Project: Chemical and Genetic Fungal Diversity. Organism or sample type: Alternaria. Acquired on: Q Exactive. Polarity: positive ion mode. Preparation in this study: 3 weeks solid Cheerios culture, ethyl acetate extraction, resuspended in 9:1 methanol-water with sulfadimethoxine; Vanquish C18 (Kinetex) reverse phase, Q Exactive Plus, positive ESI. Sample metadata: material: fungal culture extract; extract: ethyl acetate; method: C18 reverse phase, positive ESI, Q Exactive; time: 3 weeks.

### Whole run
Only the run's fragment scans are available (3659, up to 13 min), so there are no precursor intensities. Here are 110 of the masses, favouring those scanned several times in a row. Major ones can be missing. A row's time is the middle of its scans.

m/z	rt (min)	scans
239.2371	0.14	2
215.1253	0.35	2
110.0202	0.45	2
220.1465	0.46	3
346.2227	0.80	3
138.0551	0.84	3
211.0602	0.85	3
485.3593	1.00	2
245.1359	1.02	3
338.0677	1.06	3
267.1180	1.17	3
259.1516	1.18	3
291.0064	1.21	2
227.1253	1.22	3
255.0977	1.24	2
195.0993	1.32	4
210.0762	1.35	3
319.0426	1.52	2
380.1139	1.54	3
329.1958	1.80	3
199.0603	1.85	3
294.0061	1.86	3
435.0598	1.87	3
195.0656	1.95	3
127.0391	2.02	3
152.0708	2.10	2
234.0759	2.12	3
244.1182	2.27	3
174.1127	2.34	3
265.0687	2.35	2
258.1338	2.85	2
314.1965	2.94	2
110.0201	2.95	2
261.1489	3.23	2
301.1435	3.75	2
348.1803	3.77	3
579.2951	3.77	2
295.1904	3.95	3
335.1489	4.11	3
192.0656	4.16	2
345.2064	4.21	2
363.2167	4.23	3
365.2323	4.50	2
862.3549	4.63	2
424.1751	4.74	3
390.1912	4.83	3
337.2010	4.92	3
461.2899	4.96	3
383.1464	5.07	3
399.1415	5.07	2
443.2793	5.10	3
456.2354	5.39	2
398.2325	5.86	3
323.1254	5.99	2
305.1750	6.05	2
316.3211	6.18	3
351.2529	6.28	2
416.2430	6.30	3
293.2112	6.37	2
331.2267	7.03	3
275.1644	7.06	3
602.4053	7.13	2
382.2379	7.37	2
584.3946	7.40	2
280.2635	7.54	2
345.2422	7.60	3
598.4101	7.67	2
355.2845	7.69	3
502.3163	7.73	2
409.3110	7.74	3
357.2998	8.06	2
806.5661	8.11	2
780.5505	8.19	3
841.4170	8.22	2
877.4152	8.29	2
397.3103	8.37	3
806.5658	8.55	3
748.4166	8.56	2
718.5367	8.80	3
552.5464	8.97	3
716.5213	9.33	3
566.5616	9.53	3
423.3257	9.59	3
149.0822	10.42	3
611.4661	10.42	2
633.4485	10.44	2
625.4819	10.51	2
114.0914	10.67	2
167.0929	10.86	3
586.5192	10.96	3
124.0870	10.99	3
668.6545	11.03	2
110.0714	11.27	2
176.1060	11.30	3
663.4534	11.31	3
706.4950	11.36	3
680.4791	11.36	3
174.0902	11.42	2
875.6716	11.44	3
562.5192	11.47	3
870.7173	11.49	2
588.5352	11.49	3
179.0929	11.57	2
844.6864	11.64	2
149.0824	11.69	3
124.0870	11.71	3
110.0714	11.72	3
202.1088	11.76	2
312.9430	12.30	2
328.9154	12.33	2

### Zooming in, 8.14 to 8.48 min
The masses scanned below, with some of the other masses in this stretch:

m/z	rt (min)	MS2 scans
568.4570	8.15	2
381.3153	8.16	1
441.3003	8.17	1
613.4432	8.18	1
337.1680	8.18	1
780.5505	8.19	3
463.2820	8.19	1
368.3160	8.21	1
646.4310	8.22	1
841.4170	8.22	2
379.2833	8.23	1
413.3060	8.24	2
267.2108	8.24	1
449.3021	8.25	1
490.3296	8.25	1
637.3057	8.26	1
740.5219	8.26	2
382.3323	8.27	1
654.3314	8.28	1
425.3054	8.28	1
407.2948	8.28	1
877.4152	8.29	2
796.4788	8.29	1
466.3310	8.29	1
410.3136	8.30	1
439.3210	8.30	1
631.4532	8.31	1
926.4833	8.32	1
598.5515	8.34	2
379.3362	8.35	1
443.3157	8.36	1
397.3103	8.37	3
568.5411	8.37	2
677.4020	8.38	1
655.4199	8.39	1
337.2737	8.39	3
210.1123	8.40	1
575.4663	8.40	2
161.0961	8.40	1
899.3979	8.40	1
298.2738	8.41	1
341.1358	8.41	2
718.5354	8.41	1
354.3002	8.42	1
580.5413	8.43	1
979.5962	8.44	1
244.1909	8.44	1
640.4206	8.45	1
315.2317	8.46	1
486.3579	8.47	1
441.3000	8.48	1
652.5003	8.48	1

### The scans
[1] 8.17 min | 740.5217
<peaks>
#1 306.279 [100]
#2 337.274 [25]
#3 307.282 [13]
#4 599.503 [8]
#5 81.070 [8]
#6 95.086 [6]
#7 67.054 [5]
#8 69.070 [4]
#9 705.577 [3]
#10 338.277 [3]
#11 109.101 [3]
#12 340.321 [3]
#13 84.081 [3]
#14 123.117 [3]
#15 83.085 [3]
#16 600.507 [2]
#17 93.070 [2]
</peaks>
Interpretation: Tentatively LNAPE 18:2/N-18:2, CCCCCC=CCC=CCCCCCCCC(=O)NCCOP(=O)(O)OCC(O)COC(=O)CCCCCCCC=CCC=CCCCCC or a related isomer (C41H74NO8P, [M+H]+).
Assigned peaks: 67.054 C5H7+; 81.070 C6H9+; 95.086 C7H11+; 306.279 C20H36NO+; 337.274 C21H37O3+; 599.503 C39H67O4+

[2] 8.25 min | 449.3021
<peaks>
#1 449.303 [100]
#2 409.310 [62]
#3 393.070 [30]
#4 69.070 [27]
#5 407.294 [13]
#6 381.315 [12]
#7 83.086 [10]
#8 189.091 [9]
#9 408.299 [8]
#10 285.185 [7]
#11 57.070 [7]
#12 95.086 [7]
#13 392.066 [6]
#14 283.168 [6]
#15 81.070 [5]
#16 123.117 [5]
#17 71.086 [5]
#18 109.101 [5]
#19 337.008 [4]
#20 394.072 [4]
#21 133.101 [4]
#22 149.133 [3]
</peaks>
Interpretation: Best ion formula, uncertain: C28H42NaO3+.
Assigned peaks: 57.070 C4H9+; 69.070 C5H9+; 71.086 C5H11+; 81.070 C6H9+; 83.086 C6H11+; 95.086 C7H11+; 109.101 C8H13+; 123.117 C9H15+; 133.101 C10H13+; 149.133 C11H17+; 189.091 C12H13O2+; 283.168 C17H24NaO2+; 285.185 C19H25O2+; 381.315 C27H41O+; 407.294 C28H39O2+; 408.299 C26H41NaO2+•; 409.310 C28H41O2+; 449.303 C28H42NaO3+ precursor

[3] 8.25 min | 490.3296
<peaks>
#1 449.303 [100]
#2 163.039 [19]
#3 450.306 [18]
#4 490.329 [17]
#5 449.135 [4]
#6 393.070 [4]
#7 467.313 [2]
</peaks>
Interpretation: Best ion formula, uncertain: C30H45NNaO3+. This ion alone may not settle the call.
Assigned peaks: 163.039 C9H7O3+; 449.303 C28H42NaO3+; 490.329 C30H45NNaO3+ precursor

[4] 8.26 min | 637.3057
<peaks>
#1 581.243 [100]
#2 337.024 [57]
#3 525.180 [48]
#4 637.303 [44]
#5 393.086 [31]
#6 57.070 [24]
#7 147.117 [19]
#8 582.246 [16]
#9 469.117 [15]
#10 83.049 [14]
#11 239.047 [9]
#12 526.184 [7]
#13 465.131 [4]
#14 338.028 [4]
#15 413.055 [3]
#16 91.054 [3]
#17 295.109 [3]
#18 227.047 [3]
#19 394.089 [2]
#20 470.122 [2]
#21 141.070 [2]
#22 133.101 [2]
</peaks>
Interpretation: Best ion formula, uncertain: C33H51O8P2+.
Chance of each structure for C33H50O8P2 [M+H]+: CC(C)(C)c1ccc(OP2(=O)OCC3(CO2)COP(=O)(Oc2ccc(C(C)(C)C)cc2C(C)(C)C)OC3)c(C(C)(C)C)c1, p=0.47; something else, p=0.53
Assigned peaks: 57.070 C4H9+; 83.049 C5H7O+; 147.117 C11H15+; 239.047 C11H12O4P+; 337.024 C11H15O8P2+; 393.086 C15H23O8P2+; 469.117 C21H27O8P2+; 525.180 C25H35O8P2+; 581.243 C29H43O8P2+; 637.303 C33H51O8P2+ precursor

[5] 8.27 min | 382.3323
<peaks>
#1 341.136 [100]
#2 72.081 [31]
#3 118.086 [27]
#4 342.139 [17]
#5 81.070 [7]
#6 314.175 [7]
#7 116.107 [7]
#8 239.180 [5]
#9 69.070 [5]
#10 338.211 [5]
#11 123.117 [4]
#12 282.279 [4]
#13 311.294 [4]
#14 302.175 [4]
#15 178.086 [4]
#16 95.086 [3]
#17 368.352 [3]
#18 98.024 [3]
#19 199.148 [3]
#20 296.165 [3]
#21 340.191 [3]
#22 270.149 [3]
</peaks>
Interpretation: Likely formula C23H43NO3 ([M+H]+, ion C23H44NO3+). Much of the strong signal is not assigned to this ion.

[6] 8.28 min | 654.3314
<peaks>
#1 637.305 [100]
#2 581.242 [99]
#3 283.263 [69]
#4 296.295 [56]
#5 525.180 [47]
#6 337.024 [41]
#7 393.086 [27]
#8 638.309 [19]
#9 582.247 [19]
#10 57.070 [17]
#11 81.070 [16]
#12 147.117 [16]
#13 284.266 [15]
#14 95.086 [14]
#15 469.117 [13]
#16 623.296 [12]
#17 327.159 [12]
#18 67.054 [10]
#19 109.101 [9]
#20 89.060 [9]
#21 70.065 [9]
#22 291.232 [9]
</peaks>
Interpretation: Best ion formula, uncertain: C33H54NO8P2+. A better scan would help confirm this.
Assigned peaks: 57.070 C4H9+; 67.054 C5H7+; 81.070 C6H9+; 95.086 C7H11+; 109.101 C8H13+; 147.117 C11H15+; 283.263 C18H35O2+; 291.232 C19H31O2+; 296.295 C19H38NO+; 327.159 C20H23O4+; 337.024 C11H15O8P2+; 393.086 C15H23O8P2+; 469.117 C21H27O8P2+; 525.180 C25H35O8P2+; 581.242 C29H43O8P2+; 637.305 C33H51O8P2+

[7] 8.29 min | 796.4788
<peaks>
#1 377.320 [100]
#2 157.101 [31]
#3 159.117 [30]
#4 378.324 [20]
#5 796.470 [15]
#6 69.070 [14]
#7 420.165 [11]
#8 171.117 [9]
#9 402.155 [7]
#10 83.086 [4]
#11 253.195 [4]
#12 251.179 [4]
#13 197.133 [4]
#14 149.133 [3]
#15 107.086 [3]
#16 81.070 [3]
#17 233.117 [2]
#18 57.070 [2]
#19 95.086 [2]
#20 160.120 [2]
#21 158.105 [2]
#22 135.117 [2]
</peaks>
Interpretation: By mass alone: 171.117 C13H15+, 159.117 C12H15+, 157.101 C12H13+, 69.070 C5H9+.

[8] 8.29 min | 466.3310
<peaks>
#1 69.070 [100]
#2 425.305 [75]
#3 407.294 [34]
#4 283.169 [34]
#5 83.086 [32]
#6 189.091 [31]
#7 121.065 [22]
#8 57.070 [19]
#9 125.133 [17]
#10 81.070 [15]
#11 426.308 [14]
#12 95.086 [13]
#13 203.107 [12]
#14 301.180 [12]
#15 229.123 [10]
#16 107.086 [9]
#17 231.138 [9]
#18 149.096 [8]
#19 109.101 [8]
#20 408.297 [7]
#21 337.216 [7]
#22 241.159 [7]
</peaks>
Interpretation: Best ion formula, uncertain: C30H44NO3+. This ion alone may not settle the call.
Assigned peaks: 57.070 C4H9+; 69.070 C5H9+; 81.070 C6H9+; 83.086 C6H11+; 95.086 C7H11+; 107.086 C8H11+; 109.101 C8H13+; 121.065 C8H9O+; 125.133 C9H17+; 149.096 C10H13O+; 189.091 C12H13O2+; 203.107 C13H15O2+; 229.123 C15H17O2+; 231.138 C15H19O2+; 241.159 C17H21O+; 283.169 C19H23O2+; 301.180 C19H25O3+; 337.216 C23H29O2+; 407.294 C28H39O2+; 425.305 C28H41O3+

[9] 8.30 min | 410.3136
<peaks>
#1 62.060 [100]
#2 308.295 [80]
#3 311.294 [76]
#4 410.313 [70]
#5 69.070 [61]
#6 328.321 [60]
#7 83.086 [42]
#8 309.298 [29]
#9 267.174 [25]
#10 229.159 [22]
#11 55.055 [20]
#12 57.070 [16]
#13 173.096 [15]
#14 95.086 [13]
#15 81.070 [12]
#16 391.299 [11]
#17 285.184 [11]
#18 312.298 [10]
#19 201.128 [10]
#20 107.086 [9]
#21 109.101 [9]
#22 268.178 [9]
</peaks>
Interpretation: Best ion formula, uncertain: C28H41O2+. What was isolated is the M+1 isotope of that ion.

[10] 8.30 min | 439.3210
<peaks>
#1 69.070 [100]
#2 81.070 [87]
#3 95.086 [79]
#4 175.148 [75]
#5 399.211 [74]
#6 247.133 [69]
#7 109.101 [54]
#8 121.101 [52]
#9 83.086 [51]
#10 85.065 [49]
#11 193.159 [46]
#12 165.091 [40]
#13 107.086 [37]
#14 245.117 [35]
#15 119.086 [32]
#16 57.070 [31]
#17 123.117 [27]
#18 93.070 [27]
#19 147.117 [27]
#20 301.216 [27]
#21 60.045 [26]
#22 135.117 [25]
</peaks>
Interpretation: By mass alone: 165.091 C10H13O2+, 147.117 C11H15+, 135.117 C10H15+, 123.117 C9H15+, 121.101 C9H13+, 119.086 C9H11+, 109.101 C8H13+, 107.086 C8H11+, 95.086 C7H11+, 93.070 C7H9+, 85.065 C5H9O+, 83.086 C6H11+, 81.070 C6H9+, 69.070 C5H9+, 60.045 C2H6NO+, 57.070 C4H9+.

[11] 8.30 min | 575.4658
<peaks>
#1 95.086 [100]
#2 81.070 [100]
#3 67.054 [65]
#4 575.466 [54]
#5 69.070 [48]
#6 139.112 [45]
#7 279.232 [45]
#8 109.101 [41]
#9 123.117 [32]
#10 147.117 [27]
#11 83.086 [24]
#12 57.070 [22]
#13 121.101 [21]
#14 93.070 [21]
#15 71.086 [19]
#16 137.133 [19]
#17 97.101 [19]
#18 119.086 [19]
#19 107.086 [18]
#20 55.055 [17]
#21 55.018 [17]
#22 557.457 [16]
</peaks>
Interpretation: Best ion formula, uncertain: C36H63O5+.
Assigned peaks: 55.018 C3H3O+; 55.055 C4H7+; 57.070 C4H9+; 67.054 C5H7+; 69.070 C5H9+; 71.086 C5H11+; 81.070 C6H9+; 83.086 C6H11+; 93.070 C7H9+; 95.086 C7H11+; 97.101 C7H13+; 107.086 C8H11+; 109.101 C8H13+; 119.086 C9H11+; 121.101 C9H13+; 123.117 C9H15+; 137.133 C10H17+; 139.112 C9H15O+; 147.117 C11H15+; 279.232 C18H31O2+; 557.457 C36H61O4+; 575.466 C36H63O5+ precursor

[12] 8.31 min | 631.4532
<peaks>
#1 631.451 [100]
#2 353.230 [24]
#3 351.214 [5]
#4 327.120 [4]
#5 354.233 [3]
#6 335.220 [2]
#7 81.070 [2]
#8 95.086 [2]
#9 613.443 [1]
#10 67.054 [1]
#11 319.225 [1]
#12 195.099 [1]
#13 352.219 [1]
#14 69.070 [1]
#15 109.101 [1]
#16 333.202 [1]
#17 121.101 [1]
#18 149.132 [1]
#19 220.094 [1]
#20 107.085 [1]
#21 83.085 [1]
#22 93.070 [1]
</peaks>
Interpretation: By mass alone: 95.086 C7H11+, 81.070 C6H9+, 67.054 C5H7+.

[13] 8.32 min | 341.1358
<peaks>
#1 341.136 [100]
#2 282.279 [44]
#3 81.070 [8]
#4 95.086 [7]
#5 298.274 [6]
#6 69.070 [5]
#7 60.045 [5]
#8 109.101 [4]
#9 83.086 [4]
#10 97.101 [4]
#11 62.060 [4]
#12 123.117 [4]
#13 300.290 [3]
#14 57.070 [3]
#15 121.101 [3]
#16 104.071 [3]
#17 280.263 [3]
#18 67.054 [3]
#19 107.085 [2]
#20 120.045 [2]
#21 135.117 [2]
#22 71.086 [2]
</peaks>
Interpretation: By mass alone: 135.117 C10H15+, 123.117 C9H15+, 121.101 C9H13+, 109.101 C8H13+, 107.085 C8H11+, 104.071 C4H10NO2+, 97.101 C7H13+, 95.086 C7H11+, 83.086 C6H11+, 81.070 C6H9+, 69.070 C5H9+, 67.054 C5H7+, 62.060 C2H8NO+, 60.045 C2H6NO+, 57.070 C4H9+.

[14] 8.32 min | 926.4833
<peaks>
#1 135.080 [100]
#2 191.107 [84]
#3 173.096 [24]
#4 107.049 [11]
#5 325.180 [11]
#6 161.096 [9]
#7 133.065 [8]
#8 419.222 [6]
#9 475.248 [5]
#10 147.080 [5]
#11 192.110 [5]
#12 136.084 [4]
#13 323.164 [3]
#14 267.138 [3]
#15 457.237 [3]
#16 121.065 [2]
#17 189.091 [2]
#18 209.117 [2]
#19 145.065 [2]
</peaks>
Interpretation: Tentatively CC(C)(c1ccc(OCC(O)COc2ccc(C(C)(C)c3ccc(OCC4CO4)cc3)cc2)cc1)c1ccc(OCC(O)COc2ccc(C(C)(C)c3ccc(OCC4CO4)cc3)cc2)cc1 (C57H64O10, [M+NH4]+).
Chance of each structure for C57H64O10 [M+NH4]+: CC(C)(c1ccc(OCC(O)COc2ccc(C(C)(C)c3ccc(OCC4CO4)cc3)cc2)cc1)c1ccc(OCC(O)COc2ccc(C(C)(C)c3ccc(OCC4CO4)cc3)cc2)cc1, p=0.65; something else, p=0.35
Assigned peaks: 107.049 C7H7O+; 133.065 C9H9O+; 135.080 C9H11O+; 147.080 C10H11O+; 161.096 C11H13O+; 173.096 C12H13O+; 191.107 C12H15O2+; 325.180 C21H25O3+; 419.222 C27H31O4+; 475.248 C30H35O5+

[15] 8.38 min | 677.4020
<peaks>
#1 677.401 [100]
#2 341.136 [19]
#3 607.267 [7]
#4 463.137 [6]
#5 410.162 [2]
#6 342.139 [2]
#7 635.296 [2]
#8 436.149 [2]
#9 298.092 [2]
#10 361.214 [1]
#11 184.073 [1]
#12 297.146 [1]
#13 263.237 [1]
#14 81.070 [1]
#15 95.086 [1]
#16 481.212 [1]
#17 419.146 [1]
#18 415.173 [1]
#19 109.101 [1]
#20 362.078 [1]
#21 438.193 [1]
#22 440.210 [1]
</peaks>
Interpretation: Best ion formula, uncertain: C39H58NaO8+.
Assigned peaks: 81.070 C6H9+; 95.086 C7H11+; 263.237 C18H31O+; 297.146 C17H22NaO3+; 341.136 C18H22NaO5+; 361.214 C23H30NaO2+; 415.173 C21H28NaO7+; 419.146 C23H24NaO6+; 677.401 C39H58NaO8+ precursor

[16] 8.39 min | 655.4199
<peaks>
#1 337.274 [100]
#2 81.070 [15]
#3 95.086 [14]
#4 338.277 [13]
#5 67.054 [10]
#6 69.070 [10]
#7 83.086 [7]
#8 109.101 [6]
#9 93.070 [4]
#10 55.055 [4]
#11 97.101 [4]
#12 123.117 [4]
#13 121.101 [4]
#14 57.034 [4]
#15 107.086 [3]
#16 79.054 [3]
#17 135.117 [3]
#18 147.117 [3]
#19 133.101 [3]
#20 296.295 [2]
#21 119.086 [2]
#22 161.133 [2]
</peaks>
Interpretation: Best ion formula, uncertain: C37H60NaO8+. A better scan would help confirm this.
Assigned peaks: 55.055 C4H7+; 67.054 C5H7+; 69.070 C5H9+; 81.070 C6H9+; 83.086 C6H11+; 93.070 C7H9+; 95.086 C7H11+; 97.101 C7H13+; 109.101 C8H13+; 337.274 C21H37O3+

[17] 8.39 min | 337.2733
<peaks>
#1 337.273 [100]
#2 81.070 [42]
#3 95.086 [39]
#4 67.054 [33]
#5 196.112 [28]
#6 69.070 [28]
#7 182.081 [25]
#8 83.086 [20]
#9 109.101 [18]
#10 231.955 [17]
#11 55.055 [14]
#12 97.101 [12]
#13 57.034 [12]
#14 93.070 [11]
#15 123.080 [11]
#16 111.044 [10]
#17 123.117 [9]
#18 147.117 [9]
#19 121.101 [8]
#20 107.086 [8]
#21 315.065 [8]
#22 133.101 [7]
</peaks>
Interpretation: Probably MG 18:2, C21H38O4, as [M+H-H2O]+.
Assigned peaks: 55.055 C4H7+; 57.034 C3H5O+; 67.054 C5H7+; 69.070 C5H9+; 81.070 C6H9+; 83.086 C6H11+; 93.070 C7H9+; 95.086 C7H11+; 97.101 C7H13+; 107.086 C8H11+; 109.101 C8H13+; 111.044 C6H7O2+; 121.101 C9H13+; 123.080 C8H11O+; 123.117 C9H15+; 133.101 C10H13+; 147.117 C11H15+; 337.273 C21H37O3+ precursor

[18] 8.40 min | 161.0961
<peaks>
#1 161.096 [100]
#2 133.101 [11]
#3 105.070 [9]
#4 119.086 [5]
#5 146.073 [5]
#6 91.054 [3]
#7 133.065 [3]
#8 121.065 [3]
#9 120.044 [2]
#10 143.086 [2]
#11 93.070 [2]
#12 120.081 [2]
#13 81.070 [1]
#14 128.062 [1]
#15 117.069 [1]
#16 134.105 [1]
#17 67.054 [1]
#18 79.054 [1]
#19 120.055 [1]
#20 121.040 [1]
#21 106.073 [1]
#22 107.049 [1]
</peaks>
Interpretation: Candidate ion formulas, none certain: C11H13O+ 0.96. If C11H13O+: assigned product ions: 143.086 C11H11+, 133.101 C10H13+, 133.065 C9H9O+, 121.065 C8H9O+, 119.086 C9H11+, 117.069 C9H9+, 107.049 C7H7O+, 105.070 C8H9+, 93.070 C7H9+, 91.054 C7H7+, 81.070 C6H9+, 79.054 C6H7+, 67.054 C5H7+. Losses from the precursor: H2O to 143.086, CO to 133.101, C2H4 to 133.065, C2H2O to 119.086.

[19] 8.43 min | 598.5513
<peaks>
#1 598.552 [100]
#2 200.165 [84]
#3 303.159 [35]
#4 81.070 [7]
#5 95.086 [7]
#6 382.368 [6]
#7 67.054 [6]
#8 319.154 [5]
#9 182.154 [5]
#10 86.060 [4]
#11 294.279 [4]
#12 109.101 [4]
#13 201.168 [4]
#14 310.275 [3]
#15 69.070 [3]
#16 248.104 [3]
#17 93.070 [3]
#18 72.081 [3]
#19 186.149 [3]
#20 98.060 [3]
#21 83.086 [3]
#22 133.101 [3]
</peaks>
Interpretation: Candidate ion formulas, none certain: C35H72N3O4+ 0.11. By mass alone: 95.086 C7H11+, 86.060 C4H8NO+, 81.070 C6H9+, 67.054 C5H7+.

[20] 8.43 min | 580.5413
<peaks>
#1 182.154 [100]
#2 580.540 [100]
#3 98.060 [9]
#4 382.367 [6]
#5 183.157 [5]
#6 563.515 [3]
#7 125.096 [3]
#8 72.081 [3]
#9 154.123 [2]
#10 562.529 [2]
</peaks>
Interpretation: Candidate ion formulas, none certain: C35H70N3O3+ 0.90. If right, neutral C35H69N3O3, [M+H]+. If C35H70N3O3+: fragment formulas: 382.367 C24H48NO2+, 182.154 C11H20NO+, 98.060 C5H8NO+.

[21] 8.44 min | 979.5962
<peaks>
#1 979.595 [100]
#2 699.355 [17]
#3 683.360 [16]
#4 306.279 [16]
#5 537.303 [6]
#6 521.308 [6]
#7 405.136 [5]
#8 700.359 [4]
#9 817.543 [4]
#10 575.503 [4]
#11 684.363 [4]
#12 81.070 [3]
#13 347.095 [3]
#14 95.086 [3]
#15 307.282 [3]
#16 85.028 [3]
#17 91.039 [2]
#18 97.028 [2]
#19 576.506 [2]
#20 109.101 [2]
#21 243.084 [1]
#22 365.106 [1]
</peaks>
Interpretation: Losses from the precursor: C6H10O5 to 817.543. By mass alone: 109.101 C8H13+, 97.028 C5H5O2+, 95.086 C7H11+, 91.039 C3H7O3+, 85.028 C4H5O2+, 81.070 C6H9+.

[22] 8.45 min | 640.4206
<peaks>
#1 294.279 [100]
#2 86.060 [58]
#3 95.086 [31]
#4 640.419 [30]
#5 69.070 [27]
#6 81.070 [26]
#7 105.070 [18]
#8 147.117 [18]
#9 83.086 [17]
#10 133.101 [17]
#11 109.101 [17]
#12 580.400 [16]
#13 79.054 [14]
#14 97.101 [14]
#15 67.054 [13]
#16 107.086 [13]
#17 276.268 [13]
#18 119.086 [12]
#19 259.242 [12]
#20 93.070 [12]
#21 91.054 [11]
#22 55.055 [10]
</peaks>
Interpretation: Best ion formula, uncertain: C38H58NO7+.
Assigned peaks: 55.055 C4H7+; 67.054 C5H7+; 69.070 C5H9+; 79.054 C6H7+; 81.070 C6H9+; 83.086 C6H11+; 86.060 C4H8NO+; 91.054 C7H7+; 93.070 C7H9+; 95.086 C7H11+; 97.101 C7H13+; 105.070 C8H9+; 107.086 C8H11+; 109.101 C8H13+; 119.086 C9H11+; 133.101 C10H13+; 147.117 C11H15+; 259.242 C19H31+; 276.268 C19H34N+; 294.279 C19H36NO+; 580.400 C36H54NO5+; 640.419 C38H58NO7+ precursor

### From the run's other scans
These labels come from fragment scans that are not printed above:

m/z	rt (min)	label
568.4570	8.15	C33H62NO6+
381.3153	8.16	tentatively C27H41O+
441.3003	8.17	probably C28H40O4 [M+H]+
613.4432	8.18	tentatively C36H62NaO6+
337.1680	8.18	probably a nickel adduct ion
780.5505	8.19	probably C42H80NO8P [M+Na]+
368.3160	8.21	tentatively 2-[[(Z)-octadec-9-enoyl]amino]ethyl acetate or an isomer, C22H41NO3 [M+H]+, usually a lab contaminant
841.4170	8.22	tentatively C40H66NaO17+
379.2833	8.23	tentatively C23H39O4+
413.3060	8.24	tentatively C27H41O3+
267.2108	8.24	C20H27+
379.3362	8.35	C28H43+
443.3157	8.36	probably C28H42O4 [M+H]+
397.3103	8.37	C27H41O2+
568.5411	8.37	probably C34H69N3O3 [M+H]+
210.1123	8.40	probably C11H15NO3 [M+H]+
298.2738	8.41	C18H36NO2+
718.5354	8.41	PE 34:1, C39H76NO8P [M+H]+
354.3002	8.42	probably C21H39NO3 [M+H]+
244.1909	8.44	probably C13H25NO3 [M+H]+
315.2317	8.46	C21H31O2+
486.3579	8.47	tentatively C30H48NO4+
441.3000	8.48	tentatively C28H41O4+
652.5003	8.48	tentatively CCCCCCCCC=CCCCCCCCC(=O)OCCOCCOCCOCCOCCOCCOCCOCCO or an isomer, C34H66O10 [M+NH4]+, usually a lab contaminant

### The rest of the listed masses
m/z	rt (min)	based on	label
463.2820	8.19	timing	probably [M+Na]+ of the molecule that gives 441.3003 (C28H40O4)
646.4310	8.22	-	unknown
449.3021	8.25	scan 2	tentatively C28H42NaO3+
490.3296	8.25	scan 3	tentatively C30H45NNaO3+
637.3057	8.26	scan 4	tentatively C33H51O8P2+
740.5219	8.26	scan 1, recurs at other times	tentatively LNAPE 18:2/N-18:2 or an isomer, C41H74NO8P [M+H]+ (perhaps background, or a peak's tail)
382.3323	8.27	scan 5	probably C23H43NO3 [M+H]+ (the spectrum may be mixed)
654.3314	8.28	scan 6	tentatively C33H54NO8P2+
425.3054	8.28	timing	probably [M+H-H2O]+ of the molecule that gives 443.3157 (C28H42O4)
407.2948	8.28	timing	probably [M+H-2H2O]+ of the molecule that gives 443.3157 (C28H42O4)
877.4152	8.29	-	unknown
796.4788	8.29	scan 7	unknown
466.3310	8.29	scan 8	tentatively C30H44NO3+
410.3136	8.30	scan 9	perhaps an isotope peak of C28H41O2+
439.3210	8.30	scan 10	unknown
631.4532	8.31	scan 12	unknown
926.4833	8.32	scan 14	tentatively CC(C)(c1ccc(OCC(O)COc2ccc(C(C)(C)c3ccc(OCC4CO4)cc3)cc2)cc1)c1ccc(OCC(O)COc2ccc(C(C)(C)c3ccc(OCC4CO4)cc3)cc2)cc1, C57H64O10 [M+NH4]+, usually a lab contaminant
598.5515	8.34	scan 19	unknown
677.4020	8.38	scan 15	tentatively C39H58NaO8+
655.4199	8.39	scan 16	tentatively C37H60NaO8+
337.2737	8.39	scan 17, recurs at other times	likely MG 18:2, C21H38O4 [M+H-H2O]+ (perhaps background, or a peak's tail)
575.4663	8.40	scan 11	tentatively C36H63O5+
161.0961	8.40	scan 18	unknown
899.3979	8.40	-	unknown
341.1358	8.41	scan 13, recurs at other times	unknown (perhaps background, or a peak's tail)
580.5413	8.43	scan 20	unknown
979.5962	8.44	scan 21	unknown
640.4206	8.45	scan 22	tentatively C38H58NO7+

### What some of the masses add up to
- At 8.17 min, 2 masses probably come from one molecule, C28H40O4: 441.3003 [M+H]+ and 463.2820 [M+Na]+.
- At 8.36 min, 3 masses probably come from one molecule, C28H42O4: 443.3157 [M+H]+, 425.3054 [M+H-H2O]+ and 407.2948 [M+H-2H2O]+.